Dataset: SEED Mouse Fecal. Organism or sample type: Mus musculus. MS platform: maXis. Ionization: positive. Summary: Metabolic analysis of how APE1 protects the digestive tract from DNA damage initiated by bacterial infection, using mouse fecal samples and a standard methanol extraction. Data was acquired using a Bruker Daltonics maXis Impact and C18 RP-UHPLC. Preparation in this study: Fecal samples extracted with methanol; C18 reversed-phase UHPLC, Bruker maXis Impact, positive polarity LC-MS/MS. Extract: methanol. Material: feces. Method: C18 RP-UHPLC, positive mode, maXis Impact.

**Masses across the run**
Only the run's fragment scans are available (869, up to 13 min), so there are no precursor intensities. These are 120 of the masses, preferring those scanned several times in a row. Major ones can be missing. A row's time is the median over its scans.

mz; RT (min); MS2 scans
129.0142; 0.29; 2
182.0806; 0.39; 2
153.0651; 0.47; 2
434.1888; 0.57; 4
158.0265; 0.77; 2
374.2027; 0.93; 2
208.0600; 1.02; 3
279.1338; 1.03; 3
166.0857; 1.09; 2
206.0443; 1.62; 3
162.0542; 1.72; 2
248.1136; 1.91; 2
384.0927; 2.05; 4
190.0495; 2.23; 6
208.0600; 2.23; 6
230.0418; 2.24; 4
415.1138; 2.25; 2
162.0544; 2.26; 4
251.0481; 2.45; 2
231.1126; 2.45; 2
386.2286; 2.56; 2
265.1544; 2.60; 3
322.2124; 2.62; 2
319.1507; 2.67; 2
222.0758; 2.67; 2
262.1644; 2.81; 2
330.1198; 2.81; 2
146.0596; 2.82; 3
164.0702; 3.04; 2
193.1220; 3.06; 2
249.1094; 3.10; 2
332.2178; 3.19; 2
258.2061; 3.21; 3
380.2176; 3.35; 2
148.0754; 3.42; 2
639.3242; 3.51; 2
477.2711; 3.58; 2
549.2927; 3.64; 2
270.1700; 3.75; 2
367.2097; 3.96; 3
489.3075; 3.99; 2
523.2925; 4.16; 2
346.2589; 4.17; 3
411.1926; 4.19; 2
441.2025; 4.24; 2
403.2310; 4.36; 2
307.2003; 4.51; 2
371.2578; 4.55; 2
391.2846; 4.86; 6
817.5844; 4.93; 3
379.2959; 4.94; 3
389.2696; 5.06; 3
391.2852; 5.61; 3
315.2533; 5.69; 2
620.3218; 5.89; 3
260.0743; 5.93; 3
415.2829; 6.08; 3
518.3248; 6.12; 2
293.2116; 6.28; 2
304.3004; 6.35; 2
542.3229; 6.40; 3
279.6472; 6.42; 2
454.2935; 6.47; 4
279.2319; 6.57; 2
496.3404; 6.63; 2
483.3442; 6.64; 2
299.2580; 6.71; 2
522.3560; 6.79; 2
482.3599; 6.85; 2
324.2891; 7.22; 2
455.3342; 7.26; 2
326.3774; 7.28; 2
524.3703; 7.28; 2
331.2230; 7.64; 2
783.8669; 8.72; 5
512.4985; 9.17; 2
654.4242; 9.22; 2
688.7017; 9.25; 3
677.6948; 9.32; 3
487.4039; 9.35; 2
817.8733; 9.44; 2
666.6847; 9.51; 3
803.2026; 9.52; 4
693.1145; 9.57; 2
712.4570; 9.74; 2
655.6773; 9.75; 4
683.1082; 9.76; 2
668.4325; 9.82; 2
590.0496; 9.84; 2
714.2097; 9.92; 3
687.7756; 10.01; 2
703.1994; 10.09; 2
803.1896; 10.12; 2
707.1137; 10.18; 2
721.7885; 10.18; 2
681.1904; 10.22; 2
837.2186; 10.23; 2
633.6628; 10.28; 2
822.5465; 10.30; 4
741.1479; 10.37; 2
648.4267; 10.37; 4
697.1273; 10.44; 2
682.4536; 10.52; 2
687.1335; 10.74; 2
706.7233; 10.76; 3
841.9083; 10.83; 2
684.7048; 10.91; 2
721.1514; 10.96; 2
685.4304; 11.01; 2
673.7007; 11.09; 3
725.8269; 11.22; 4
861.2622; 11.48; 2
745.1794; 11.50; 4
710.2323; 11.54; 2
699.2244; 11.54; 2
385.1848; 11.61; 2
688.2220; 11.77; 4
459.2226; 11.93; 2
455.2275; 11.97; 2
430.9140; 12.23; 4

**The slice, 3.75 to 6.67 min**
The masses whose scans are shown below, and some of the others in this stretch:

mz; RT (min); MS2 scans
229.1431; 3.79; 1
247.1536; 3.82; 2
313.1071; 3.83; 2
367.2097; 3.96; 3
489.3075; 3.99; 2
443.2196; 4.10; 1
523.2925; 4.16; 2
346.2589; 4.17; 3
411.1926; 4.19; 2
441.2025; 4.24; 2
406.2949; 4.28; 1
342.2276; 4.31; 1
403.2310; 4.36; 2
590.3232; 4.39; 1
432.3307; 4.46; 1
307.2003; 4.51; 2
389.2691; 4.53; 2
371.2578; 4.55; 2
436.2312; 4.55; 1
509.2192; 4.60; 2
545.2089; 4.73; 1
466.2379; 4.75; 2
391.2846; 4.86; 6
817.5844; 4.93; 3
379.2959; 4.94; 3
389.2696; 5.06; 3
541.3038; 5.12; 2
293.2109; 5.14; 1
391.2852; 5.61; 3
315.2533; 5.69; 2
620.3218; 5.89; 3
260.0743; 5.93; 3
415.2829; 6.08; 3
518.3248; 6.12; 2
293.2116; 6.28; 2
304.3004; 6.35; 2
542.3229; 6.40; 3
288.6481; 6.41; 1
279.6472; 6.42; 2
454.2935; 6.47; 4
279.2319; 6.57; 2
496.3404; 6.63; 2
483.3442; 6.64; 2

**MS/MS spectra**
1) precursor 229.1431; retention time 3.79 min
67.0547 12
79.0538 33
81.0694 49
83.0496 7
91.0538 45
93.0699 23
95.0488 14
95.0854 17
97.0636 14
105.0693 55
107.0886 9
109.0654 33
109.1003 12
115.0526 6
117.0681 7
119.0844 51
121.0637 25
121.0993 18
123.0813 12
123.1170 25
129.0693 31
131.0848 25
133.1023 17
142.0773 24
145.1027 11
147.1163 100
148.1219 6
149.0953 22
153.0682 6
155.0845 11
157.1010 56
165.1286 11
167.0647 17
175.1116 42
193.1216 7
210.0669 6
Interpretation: Ion C12H21O4+, likely [M+H]+ of C12H20O4; structure open. Estimated probability 0.89.
Assigned peaks: 193.1216 C12H17O2+ loss of 2 H2O; 175.1116 C12H15O+ loss of 3 H2O; 157.1010 C12H13+; 149.0953 C10H13O+; 147.1163 C11H15+; 142.0773 C11H10+•; 131.0848 C10H11+; 129.0693 C10H9+; 123.1170 C9H15+; 123.0813 C8H11O+; 121.0637 C8H9O+; 119.0844 C9H11+; 109.1003 C8H13+; 109.0654 C7H9O+; 105.0693 C8H9+; 97.0636 C6H9O+; 95.0854 C7H11+; 95.0488 C6H7O+; 93.0699 C7H9+; 91.0538 C7H7+; 83.0496 C5H7O+; 81.0694 C6H9+; 79.0538 C6H7+; 67.0547 C5H7+

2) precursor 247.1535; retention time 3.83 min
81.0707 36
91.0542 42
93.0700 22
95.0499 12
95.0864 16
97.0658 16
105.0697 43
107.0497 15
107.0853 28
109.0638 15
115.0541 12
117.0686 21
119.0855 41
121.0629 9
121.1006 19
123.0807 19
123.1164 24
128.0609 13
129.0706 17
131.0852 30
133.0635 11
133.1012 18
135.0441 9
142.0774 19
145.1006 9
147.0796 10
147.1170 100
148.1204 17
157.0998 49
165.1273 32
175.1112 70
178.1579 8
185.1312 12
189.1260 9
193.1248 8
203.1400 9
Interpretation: Tentatively 5-hydroxydodecanedioic acid, O=C(O)CCCCCCC(O)CCCC(=O)O or a related isomer (C12H22O5, [M+H]+). Estimated probability 0.52.
Assigned peaks: 175.1112 C12H15O+; 165.1273 C11H17O+; 157.0998 C12H13+; 147.1170 C11H15+; 147.0796 C10H11O+; 145.1006 C11H13+; 142.0774 C11H10+•; 135.0441 C8H7O2+; 133.1012 C10H13+; 133.0635 C9H9O+; 131.0852 C10H11+; 129.0706 C10H9+; 128.0609 C10H8+•; 123.1164 C9H15+; 123.0807 C8H11O+; 121.1006 C9H13+; 119.0855 C9H11+; 117.0686 C9H9+; 115.0541 C9H7+; 109.0638 C7H9O+; 107.0853 C8H11+; 107.0497 C7H7O+; 105.0697 C8H9+; 97.0658 C6H9O+; 95.0864 C7H11+; 95.0499 C6H7O+; 93.0700 C7H9+; 91.0542 C7H7+; 81.0707 C6H9+

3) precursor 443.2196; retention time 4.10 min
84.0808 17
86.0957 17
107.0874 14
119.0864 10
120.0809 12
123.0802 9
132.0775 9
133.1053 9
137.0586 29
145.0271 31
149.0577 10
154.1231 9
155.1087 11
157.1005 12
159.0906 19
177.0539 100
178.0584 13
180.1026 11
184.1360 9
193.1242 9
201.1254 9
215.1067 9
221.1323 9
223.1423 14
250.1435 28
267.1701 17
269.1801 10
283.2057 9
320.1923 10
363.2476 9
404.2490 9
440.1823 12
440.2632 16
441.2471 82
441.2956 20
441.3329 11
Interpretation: Ion formula probably C24H31N2O6+. This scan alone may not settle the call. Estimated probability 0.74.
Assigned peaks: 283.2057 C20H27O+; 267.1701 C14H23N2O3+; 250.1435 C14H20NO3+; 223.1423 C12H19N2O2+; 221.1323 C17H17+; 215.1067 C14H15O2+; 180.1026 C10H14NO2+; 177.0539 C10H9O3+; 159.0906 C10H11N2+; 157.1005 C12H13+; 154.1231 C9H16NO+; 145.0271 C9H5O2+; 137.0586 C8H9O2+; 123.0802 C8H11O+; 120.0809 C8H10N+; 119.0864 C9H11+; 86.0957 C5H12N+; 84.0808 C5H10N+

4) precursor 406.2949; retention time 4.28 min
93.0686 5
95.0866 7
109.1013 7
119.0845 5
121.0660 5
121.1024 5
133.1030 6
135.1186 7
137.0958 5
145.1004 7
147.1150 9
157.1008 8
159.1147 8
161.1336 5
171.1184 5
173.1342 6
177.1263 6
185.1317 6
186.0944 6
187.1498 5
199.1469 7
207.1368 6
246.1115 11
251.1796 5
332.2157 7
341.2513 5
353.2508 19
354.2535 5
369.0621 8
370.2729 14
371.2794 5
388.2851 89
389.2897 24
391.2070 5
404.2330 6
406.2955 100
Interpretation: Ion formula probably C24H40NO4+. This scan alone may not settle the call. Estimated probability 0.83.
Chance of each structure: 0.08 3,12-Diketocholanic acid, CC(CCC(=O)O)C1CCC2C3CCC4CC(=O)CCC4(C)C3CC(=O)C12C as [M+NH4]+; 0.04 CC(CCC(=O)O)C1CCC2C3C(O)CC4CC(N)CCC4(C)C3CC(=O)C12C as [M+H]+; 0.88 not listed
Assigned peaks: 406.2955 C24H40NO4+ precursor; 388.2851 C24H38NO3+ loss of H2O; 370.2729 C24H36NO2+ loss of 2 H2O; 207.1368 C13H19O2+; 199.1469 C15H19+; 185.1317 C14H17+; 177.1263 C12H17O+; 157.1008 C12H13+; 145.1004 C11H13+; 137.0958 C9H13O+; 119.0845 C9H11+; 109.1013 C8H13+; 93.0686 C7H9+

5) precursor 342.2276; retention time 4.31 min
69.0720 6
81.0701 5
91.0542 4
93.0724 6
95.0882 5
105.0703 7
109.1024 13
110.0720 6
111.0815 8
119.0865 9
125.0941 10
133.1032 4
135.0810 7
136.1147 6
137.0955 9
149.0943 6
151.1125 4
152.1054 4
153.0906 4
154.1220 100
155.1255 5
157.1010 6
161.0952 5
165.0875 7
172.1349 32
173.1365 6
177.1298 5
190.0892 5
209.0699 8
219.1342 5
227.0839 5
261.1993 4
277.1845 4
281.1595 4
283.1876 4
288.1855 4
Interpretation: Ion C18H32NO5+, likely [M+H]+ of C18H31NO5; structure open. This scan alone may not settle the call. Estimated probability 0.91.
Chance of each structure for C18H31NO5 [M+H]+: 0.11 O=C(O)CCCCCCCC(=O)NCC1(CC(=O)O)CCCCC1 (in silico); 0.89 not listed
Assigned peaks: 161.0952 C11H13O+; 157.1010 C12H13+; 154.1220 C9H16NO+; 153.0906 C9H13O2+; 151.1125 C10H15O+; 137.0955 C9H13O+; 135.0810 C9H11O+; 119.0865 C9H11+; 105.0703 C8H9+; 91.0542 C7H7+; 81.0701 C6H9+

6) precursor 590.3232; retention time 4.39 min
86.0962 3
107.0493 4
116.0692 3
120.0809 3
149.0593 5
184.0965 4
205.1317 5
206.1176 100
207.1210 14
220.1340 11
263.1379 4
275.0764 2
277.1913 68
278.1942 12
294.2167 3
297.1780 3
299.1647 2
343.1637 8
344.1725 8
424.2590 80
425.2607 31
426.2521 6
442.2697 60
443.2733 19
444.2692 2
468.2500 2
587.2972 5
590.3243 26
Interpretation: Ion formula probably C34H44N3O6+. Estimated probability 0.57.
Chance of each structure for C34H43N3O6 [M+H]+: 0.14 O=C(CCc1ccc(O)cc1)NCCCCN(CCCNC(=O)CCc1ccc(O)cc1)C(=O)CCc1ccc(O)cc1 (in silico); 0.86 not listed
Assigned peaks: 590.3243 C34H44N3O6+ precursor; 442.2697 C25H36N3O4+; 426.2521 C28H32N3O+; 424.2590 C25H34N3O3+; 343.1637 C19H23N2O4+; 277.1913 C16H25N2O2+; 263.1379 C14H19N2O3+; 220.1340 C13H18NO2+; 206.1176 C12H16NO2+; 205.1317 C12H17N2O+; 149.0593 C9H9O2+

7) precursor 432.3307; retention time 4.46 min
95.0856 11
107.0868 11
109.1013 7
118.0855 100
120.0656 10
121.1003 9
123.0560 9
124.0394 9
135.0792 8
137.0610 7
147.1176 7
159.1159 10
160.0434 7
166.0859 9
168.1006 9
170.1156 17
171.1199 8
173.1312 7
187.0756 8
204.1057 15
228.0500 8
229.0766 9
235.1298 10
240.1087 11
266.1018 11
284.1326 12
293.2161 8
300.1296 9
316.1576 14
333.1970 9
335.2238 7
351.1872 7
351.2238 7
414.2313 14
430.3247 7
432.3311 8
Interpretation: Small ions: 147.1176 C11H15+, 120.0656 C4H10NO3+, 118.0855 C5H12NO2+, 109.1013 C8H13+, 95.0856 C7H11+. Formula candidates: C23H46NO6+ 0.14.

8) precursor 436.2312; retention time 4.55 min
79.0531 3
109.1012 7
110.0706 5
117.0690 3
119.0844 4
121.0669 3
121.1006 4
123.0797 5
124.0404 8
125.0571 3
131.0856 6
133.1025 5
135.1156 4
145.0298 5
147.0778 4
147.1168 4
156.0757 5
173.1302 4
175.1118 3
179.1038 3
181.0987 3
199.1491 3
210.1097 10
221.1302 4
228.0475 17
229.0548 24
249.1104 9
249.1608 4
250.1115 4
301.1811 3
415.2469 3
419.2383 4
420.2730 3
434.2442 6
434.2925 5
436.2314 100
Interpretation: Small ions: 147.1168 C11H15+, 131.0856 C10H11+, 121.1006 C9H13+, 110.0706 C5H8N3+, 109.1012 C8H13+. Often a marker: 110.0706 (histidine immonium); isomers are possible.

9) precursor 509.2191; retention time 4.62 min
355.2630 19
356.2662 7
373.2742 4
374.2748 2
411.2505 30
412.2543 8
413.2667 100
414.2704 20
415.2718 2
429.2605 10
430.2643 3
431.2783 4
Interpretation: Ion formula probably C24H38NaO8S+. Estimated probability 0.64. Class: Steroids and steroid derivatives.
Chance of each structure for C24H38O8S [M+Na]+: 0.35 CC(CCC(=O)O)C1CCC2C3C(OS(=O)(=O)O)CC4CC(=O)CCC4(C)C3CC(O)C12C; 0.65 not listed
Assigned peaks: 429.2605 C24H38NaO5+ loss of SO3; 413.2667 C24H38NaO4+ loss of O4S; 411.2505 C24H36NaO4+ loss of H2O4S

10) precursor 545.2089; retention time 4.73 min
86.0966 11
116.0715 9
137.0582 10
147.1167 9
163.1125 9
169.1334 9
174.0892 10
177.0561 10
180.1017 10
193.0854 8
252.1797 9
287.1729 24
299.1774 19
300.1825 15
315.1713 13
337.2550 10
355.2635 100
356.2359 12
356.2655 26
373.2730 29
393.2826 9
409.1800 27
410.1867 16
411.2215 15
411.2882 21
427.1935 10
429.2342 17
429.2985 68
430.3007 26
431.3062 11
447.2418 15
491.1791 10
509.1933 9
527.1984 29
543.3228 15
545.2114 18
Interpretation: Neutral losses: H2O to 527.1984. Small ions: 163.1125 C11H15O+, 147.1167 C11H15+, 116.0715 C5H10NO2+, 86.0966 C5H12N+.

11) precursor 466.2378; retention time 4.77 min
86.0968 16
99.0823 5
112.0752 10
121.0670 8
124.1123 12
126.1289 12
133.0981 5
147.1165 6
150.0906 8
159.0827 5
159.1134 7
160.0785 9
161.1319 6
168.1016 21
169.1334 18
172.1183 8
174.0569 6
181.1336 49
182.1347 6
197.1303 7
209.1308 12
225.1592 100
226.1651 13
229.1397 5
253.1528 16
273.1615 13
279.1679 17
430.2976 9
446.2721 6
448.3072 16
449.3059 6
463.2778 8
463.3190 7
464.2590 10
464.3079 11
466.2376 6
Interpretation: Ion C23H36N3O5S+, likely [M+H]+ of C23H35N3O5S; structure open. Estimated probability 0.85.
Assigned peaks: 466.2376 C23H36N3O5S+ precursor; 279.1679 C15H23N2O3+; 253.1528 C13H21N2O3+; 225.1592 C12H21N2O2+; 181.1336 C10H17N2O+; 174.0569 C7H12NO2S+; 169.1334 C9H17N2O+; 168.1016 C9H14NO2+; 161.1319 C12H17+; 160.0785 C7H14NOS+; 159.1134 C7H15N2O2+; 159.0827 C8H15OS+; 150.0906 C9H12NO+; 147.1165 C11H15+; 133.0981 C5H13N2O2+; 124.1123 C8H14N+; 121.0670 C5H13OS+; 112.0752 C6H10NO+; 86.0968 C5H12N+

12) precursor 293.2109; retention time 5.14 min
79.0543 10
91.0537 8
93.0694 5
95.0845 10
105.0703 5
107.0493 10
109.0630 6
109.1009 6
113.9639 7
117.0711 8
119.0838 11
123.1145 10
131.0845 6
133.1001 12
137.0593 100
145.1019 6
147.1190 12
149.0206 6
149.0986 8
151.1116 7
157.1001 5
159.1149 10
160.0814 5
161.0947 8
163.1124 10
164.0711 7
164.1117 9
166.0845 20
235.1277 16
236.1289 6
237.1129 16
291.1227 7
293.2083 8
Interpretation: Ion C18H29O3+, likely [M+H]+ of C18H28O3; structure open. Estimated probability 0.76.
Assigned peaks: 293.2083 C18H29O3+ precursor; 163.1124 C11H15O+; 161.0947 C11H13O+; 157.1001 C12H13+; 151.1116 C10H15O+; 145.1019 C11H13+; 137.0593 C8H9O2+; 133.1001 C10H13+; 131.0845 C10H11+; 109.1009 C8H13+; 107.0493 C7H7O+; 105.0703 C8H9+; 95.0845 C7H11+; 93.0694 C7H9+; 91.0537 C7H7+; 79.0543 C6H7+

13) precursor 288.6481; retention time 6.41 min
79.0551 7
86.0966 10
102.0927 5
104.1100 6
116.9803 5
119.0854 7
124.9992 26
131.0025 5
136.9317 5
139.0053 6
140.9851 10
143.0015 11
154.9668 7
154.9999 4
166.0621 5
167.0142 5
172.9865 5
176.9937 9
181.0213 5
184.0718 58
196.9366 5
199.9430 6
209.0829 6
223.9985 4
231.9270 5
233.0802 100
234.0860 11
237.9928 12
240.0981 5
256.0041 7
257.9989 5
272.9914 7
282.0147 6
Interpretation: Small ions: 86.0966 C5H12N+, 79.0551 C6H7+.

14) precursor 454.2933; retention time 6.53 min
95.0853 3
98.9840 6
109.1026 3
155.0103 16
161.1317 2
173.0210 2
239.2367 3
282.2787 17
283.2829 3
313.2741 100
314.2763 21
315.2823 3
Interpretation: [M+H]+ of LPE 16:0, C21H44NO7P (rule-based lipid annotation).
Assigned peaks: 313.2741 C19H37O3+; 282.2787 C18H36NO+; 155.0103 C3H8O5P+; 98.9840 H4O4P+

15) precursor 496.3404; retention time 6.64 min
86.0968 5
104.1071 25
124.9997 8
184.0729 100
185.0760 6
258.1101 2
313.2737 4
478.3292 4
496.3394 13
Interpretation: [M+H]+ of LPC 16:0, C24H50NO7P (rule-based lipid annotation). The spectrum gives chain length, not branching or attachment site.
Assigned peaks: 496.3394 C24H51NO7P+ precursor; 313.2737 C19H37O3+; 184.0729 C5H15NO4P+; 124.9997 C2H6O4P+; 104.1071 C5H14NO+; 86.0968 C5H12N+

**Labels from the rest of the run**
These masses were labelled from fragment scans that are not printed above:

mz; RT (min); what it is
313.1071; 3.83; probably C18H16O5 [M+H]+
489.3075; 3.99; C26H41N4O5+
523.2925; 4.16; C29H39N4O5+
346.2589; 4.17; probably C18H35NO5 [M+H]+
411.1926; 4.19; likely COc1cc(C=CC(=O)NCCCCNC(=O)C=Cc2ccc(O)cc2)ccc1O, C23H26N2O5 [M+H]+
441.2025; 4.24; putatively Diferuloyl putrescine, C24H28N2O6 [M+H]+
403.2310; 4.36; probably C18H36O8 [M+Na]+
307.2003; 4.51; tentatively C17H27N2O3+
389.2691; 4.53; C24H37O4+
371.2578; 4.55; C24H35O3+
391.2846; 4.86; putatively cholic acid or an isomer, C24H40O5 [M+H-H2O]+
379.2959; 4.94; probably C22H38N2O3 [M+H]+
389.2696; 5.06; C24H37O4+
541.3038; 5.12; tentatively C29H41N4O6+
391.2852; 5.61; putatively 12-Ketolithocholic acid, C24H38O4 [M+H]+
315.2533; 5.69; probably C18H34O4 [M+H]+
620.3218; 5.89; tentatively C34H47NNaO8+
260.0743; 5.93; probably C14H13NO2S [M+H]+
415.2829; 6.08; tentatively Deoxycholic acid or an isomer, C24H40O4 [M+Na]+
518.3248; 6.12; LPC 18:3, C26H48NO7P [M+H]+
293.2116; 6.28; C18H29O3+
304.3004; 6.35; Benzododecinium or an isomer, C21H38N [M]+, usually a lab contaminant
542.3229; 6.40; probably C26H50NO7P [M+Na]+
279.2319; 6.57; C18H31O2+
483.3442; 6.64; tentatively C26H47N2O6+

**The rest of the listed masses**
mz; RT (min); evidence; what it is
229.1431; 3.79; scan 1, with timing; probably [M+H-H2O]+ of the molecule that gives 247.1536 (tentatively 5-hydroxydodecanedioic acid or an isomer)
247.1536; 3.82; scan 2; tentatively 5-hydroxydodecanedioic acid or an isomer, C12H22O5 [M+H]+
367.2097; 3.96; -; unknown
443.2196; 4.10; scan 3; tentatively C24H31N2O6+
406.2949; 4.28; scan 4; tentatively C24H40NO4+
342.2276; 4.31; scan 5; probably C18H31NO5 [M+H]+
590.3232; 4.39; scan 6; tentatively C34H44N3O6+
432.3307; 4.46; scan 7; unknown
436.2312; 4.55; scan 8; unknown
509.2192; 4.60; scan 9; tentatively C24H38NaO8S+
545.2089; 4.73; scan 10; unknown
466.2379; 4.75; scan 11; probably C23H35N3O5S [M+H]+
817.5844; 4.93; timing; probably [2M+H]+ of the molecule that gives 391.2846 (putatively cholic acid or an isomer)
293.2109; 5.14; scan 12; probably C18H28O3 [M+H]+
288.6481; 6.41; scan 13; unknown
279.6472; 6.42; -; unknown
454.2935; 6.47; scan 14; LPE 16:0, C21H44NO7P [M+H]+
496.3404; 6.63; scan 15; LPC 16:0, C24H50NO7P [M+H]+

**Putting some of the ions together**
- At 3.82 min, 2 masses probably come from one molecule, tentatively 5-hydroxydodecanedioic acid or an isomer (C12H22O5): 247.1536 [M+H]+ and 229.1431 [M+H-H2O]+.
- At 4.86 min, 2 masses probably come from one molecule, putatively cholic acid or an isomer (C24H40O5): 391.2846 [M+H-H2O]+ and 817.5844 [2M+H]+.